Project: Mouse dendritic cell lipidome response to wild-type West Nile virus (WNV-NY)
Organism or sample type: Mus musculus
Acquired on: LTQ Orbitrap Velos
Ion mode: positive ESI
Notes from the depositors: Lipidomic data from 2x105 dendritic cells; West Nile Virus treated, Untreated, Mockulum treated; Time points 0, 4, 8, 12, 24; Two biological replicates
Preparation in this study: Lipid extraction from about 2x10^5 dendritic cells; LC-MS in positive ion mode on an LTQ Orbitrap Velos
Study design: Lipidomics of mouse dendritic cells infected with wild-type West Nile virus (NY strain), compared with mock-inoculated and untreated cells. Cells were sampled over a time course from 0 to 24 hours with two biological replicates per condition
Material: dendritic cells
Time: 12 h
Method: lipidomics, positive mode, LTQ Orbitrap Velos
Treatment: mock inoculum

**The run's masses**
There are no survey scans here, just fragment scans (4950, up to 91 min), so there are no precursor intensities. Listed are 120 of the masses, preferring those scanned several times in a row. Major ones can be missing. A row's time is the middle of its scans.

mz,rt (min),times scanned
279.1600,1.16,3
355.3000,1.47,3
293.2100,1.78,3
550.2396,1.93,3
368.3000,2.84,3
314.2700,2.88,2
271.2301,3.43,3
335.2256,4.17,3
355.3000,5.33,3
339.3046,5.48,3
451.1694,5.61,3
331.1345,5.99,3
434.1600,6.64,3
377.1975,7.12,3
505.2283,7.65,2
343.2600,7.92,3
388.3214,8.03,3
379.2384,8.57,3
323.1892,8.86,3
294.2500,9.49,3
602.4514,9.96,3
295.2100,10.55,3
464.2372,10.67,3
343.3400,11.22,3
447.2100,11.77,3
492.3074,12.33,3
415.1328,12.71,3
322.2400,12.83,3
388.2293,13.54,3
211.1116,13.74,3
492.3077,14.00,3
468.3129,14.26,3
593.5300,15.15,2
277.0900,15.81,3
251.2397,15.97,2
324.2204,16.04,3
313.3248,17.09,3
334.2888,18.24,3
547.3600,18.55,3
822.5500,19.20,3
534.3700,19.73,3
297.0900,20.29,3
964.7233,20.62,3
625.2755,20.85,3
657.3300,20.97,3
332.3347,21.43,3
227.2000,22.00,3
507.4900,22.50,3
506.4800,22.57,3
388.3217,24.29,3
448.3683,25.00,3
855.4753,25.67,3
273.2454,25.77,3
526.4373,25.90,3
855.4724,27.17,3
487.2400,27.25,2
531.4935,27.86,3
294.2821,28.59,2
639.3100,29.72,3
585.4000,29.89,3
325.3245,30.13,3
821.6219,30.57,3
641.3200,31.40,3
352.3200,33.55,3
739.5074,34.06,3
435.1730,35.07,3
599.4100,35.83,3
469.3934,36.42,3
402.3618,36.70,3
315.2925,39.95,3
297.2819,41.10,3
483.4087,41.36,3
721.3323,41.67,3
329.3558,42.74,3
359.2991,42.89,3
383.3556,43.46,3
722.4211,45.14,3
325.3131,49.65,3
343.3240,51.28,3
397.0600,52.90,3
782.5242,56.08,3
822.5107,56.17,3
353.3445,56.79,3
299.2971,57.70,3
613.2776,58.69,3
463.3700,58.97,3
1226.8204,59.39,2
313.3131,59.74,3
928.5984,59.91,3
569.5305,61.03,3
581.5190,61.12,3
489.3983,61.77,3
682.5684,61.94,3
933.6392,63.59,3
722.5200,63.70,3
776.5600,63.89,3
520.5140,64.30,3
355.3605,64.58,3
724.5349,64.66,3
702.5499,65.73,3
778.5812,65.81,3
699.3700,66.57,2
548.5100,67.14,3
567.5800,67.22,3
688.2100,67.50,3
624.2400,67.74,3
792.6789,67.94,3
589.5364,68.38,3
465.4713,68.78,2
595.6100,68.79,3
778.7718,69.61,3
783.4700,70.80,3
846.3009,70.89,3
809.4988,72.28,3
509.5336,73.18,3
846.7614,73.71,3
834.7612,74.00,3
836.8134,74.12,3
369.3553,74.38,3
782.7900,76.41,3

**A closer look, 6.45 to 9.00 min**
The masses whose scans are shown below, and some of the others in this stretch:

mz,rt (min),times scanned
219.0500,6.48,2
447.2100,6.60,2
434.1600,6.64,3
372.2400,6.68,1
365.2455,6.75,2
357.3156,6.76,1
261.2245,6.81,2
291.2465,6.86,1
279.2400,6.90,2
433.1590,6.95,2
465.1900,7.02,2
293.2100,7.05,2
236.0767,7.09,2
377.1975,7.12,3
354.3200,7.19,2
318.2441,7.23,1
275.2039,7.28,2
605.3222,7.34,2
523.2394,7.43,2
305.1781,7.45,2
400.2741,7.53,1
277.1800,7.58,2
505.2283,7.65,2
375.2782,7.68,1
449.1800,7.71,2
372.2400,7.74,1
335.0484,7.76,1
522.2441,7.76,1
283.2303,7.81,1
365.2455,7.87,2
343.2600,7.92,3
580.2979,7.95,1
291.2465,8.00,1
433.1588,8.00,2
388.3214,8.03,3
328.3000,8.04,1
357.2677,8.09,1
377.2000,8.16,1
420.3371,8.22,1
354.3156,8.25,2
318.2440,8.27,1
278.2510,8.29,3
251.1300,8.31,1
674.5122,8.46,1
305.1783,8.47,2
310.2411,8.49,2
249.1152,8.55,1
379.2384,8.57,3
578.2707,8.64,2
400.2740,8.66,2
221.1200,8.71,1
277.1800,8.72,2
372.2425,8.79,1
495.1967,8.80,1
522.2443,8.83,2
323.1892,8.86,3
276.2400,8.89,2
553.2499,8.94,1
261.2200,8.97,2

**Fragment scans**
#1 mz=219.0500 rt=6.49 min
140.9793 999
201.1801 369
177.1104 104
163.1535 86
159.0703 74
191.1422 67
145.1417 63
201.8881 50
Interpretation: Best ion formula, uncertain: C12H11O2S+. This scan alone may not settle the call.

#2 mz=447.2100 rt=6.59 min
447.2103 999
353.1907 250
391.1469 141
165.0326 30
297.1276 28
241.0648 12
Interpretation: Neutral losses: C4H8 to 391.1469. Candidate ion formulas, none certain: C21H37O6P2+, score 0.39.

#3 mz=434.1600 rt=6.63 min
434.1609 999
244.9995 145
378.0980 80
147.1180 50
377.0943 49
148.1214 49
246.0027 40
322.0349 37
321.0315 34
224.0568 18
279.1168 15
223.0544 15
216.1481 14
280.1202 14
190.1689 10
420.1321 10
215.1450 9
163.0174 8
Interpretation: Neutral losses: C4H8 to 378.0980. By mass alone: 147.1180 C11H15+.

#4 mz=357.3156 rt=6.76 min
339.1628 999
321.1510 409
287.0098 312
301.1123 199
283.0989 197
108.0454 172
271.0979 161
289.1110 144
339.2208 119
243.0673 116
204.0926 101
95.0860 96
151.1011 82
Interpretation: By mass alone: 108.0454 C6H6NO+, 95.0860 C7H11+.

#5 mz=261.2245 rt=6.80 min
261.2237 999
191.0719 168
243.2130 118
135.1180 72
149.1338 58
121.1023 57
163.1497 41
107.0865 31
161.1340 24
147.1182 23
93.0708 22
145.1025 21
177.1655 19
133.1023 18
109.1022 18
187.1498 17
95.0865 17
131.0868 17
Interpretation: Composition C18H29O+; not identified further. (p = 1.00).
Assigned peaks:
- m/z 93.0708 C7H9+ (loss of C11H20O)
- m/z 95.0865 C7H11+ (loss of C11H18O)
- m/z 107.0865 C8H11+ (loss of C10H18O)
- m/z 109.1022 C8H13+ (loss of C10H16O)
- m/z 121.1023 C9H13+ (loss of C9H16O)
- m/z 131.0868 C10H11+ (loss of C8H18O)
- m/z 133.1023 C10H13+ (loss of C8H16O)
- m/z 135.1180 C10H15+ (loss of C8H14O)
- m/z 145.1025 C11H13+ (loss of C7H16O)
- m/z 147.1182 C11H15+ (loss of C7H14O)
- m/z 149.1338 C11H17+ (loss of C7H12O)
- m/z 161.1340 C12H17+ (loss of C6H12O)
- m/z 163.1497 C12H19+ (loss of C6H10O)
- m/z 177.1655 C13H21+ (loss of C5H8O)
- m/z 187.1498 C14H19+ (loss of C4H10O)
- m/z 243.2130 C18H27+ (loss of H2O)
- m/z 261.2237 precursor

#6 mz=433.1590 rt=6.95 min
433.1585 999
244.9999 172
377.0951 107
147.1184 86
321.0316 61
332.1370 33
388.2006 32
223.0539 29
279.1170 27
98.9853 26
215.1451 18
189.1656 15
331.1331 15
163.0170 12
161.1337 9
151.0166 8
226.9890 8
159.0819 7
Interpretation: Neutral losses: C4H8 to 377.0951. By mass alone: 161.1337 C12H17+, 147.1184 C11H15+.

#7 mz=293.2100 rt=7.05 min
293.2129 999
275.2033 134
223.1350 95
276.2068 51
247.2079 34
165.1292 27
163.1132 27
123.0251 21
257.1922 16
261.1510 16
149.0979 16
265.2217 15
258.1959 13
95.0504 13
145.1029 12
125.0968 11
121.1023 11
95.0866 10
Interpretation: By mass alone: 95.0866 C7H11+.

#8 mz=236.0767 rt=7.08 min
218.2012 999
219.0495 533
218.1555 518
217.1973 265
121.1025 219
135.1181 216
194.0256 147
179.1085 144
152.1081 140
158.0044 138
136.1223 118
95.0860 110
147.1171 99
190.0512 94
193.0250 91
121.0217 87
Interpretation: Neutral losses: NH3 to 219.0495. By mass alone: 121.1025 C9H13+.

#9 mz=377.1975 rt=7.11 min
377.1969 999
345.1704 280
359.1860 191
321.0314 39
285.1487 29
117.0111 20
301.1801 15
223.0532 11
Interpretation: Neutral losses: H2O to 359.1860, CH4O to 345.1704. Candidate ion formulas, none certain: C19H30NaO6+, score 0.32.

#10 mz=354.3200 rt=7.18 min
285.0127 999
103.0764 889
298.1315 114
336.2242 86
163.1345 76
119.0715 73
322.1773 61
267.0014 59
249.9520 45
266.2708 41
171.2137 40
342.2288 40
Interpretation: By mass alone: 119.0715 C5H11O3+, 103.0764 C5H11O2+.

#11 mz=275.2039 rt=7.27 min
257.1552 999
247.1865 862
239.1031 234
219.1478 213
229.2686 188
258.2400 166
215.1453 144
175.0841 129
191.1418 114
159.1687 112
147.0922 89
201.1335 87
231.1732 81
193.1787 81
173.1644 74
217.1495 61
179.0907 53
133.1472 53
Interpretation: Best ion formula, uncertain: C18H27O2+. This scan alone may not settle the call.

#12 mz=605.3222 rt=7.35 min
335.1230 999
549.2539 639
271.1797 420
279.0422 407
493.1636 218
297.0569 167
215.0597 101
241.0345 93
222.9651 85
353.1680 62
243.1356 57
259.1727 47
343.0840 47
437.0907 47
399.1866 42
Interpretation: Composition C33H51O6P2+; not identified further. This scan alone may not settle the call.

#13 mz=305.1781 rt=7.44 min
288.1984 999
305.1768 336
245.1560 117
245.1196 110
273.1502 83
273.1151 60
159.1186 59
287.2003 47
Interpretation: Best ion formula, uncertain: C18H25O4+. This spectrum alone may not be enough to confirm it.

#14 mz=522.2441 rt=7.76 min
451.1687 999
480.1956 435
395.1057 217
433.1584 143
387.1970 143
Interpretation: Neutral losses: C3H6 to 480.1956. Candidate ion formulas, none certain: C32H32N3O4+, score 0.27.

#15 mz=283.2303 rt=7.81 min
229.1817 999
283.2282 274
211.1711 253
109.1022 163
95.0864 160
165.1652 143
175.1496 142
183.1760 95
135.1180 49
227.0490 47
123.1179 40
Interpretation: Best ion formula, uncertain: C17H31O3+. (p = 0.51).
Assigned peaks:
- m/z 95.0864 C7H11+ (loss of C10H20O3)
- m/z 109.1022 C8H13+ (loss of C9H18O3)
- m/z 123.1179 C9H15+ (loss of C8H16O3)
- m/z 135.1180 C10H15+ (loss of C7H16O3)
- m/z 165.1652 C12H21+ (loss of C5H10O3)
- m/z 183.1760 C12H23O+ (loss of C5H8O2)
- m/z 211.1711 C13H23O2+ (loss of C4H8O)
- m/z 229.1817 C13H25O3+ (loss of C4H6)
- m/z 283.2282 precursor

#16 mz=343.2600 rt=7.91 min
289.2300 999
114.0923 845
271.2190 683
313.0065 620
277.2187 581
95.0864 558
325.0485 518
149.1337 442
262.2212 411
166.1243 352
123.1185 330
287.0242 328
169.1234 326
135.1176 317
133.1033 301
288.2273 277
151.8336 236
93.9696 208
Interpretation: By mass alone: 166.1243 C10H16NO+, 149.1337 C11H17+, 135.1176 C10H15+, 123.1185 C9H15+, 114.0923 C6H12NO+, 95.0864 C7H11+.

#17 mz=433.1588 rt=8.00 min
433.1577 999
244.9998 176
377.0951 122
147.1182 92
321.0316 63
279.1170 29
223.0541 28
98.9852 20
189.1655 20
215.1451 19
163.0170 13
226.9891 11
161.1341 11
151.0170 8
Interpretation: Neutral losses: C4H8 to 377.0951. By mass alone: 161.1341 C12H17+, 147.1182 C11H15+. Candidate ion formulas, none certain: C24H27NaO4P+, score 0.11.

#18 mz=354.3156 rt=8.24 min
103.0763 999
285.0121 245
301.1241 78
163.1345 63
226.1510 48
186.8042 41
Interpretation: By mass alone: 103.0763 C5H11O2+. Candidate ion formulas, none certain: C20H40N3O2+, score 0.09.

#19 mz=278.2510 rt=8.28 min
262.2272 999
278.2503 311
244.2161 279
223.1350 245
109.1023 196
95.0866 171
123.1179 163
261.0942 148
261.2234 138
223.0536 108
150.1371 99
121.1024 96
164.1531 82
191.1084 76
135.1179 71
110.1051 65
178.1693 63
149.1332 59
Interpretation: Best ion formula, uncertain: C18H32NO+. This scan alone may not settle the call.

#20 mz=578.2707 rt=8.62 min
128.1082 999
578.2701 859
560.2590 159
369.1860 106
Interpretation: Neutral losses: H2O to 560.2590. Candidate ion formulas, none certain: C35H36N3O5+, score 0.63. Top candidate: [M+H]+ of C35H35N3O5. Under C35H36N3O5+: assigned product ions: 560.2590 C35H34N3O4+, 128.1082 C7H14NO+.

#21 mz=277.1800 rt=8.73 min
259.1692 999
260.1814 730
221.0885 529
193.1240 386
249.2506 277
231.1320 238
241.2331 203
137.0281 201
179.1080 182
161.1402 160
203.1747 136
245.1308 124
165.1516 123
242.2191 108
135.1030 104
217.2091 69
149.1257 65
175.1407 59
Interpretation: Best ion formula, uncertain: C15H26NaO3+. Much of the strong signal is not assigned to this ion.

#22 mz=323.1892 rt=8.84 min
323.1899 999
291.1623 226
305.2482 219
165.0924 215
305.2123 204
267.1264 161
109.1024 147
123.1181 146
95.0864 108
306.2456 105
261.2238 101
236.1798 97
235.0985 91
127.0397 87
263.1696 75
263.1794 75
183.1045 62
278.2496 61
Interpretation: Neutral losses: CH4O to 291.1623, C4H8 to 267.1264. By mass alone: 123.1181 C9H15+, 109.1024 C8H13+, 95.0864 C7H11+.

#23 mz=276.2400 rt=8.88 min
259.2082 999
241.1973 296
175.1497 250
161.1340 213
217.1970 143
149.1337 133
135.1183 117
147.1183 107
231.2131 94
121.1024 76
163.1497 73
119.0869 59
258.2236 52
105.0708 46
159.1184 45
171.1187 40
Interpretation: Unknown.

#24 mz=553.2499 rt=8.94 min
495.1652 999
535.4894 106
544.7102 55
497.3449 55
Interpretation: Best ion formula, uncertain: C32H33N4O5+.

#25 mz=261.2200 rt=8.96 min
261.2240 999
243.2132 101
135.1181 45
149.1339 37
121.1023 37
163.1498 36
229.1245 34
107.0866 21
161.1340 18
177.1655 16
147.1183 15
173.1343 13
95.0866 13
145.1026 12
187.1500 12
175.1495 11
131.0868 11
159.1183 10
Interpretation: By mass alone: 95.0866 C7H11+.

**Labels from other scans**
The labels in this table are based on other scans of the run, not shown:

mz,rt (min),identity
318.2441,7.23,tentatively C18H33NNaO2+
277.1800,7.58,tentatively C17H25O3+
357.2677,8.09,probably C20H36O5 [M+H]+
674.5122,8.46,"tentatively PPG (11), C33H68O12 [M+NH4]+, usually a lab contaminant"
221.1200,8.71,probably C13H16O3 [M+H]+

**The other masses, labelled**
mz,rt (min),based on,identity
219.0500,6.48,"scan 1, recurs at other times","tentatively C12H11O2S+ (perhaps background, or a peak's tail)"
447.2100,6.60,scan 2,unlabelled
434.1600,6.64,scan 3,unlabelled
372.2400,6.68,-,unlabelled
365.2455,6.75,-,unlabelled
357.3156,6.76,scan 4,unlabelled
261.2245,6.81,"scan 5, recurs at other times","C18H29O+ (perhaps background, or a peak's tail)"
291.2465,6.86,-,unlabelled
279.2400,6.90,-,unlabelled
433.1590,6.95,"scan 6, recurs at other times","unlabelled (perhaps background, or a peak's tail)"
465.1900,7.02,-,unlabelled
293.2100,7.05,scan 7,unlabelled
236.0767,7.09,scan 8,unlabelled
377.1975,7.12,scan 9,unlabelled
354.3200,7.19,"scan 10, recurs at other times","unlabelled (perhaps background, or a peak's tail)"
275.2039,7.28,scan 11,tentatively C18H27O2+
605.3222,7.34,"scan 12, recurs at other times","probably C33H51O6P2+ (perhaps background, or a peak's tail)"
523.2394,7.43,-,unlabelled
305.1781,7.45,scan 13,tentatively C18H25O4+
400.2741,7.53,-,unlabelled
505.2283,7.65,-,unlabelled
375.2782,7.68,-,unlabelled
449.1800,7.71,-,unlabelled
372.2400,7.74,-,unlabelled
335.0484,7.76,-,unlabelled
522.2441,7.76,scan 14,unlabelled
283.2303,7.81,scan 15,tentatively C17H31O3+
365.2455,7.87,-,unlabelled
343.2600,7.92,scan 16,unlabelled
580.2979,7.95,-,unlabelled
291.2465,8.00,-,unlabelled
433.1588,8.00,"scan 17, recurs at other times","unlabelled (perhaps background, or a peak's tail)"
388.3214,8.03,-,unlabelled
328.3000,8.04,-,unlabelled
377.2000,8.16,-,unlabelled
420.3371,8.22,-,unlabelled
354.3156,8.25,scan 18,unlabelled
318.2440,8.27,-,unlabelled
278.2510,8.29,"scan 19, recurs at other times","tentatively C18H32NO+ (perhaps background, or a peak's tail)"
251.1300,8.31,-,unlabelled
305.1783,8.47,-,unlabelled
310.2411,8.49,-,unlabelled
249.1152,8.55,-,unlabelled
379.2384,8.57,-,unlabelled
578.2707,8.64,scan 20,unlabelled
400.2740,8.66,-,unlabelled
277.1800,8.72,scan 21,tentatively C15H26NaO3+ (the spectrum may be mixed)
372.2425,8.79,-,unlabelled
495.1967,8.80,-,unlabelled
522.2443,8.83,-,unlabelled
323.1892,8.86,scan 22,unlabelled
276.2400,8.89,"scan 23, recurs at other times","unlabelled (perhaps background, or a peak's tail)"
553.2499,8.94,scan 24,tentatively C32H33N4O5+
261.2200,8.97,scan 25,unlabelled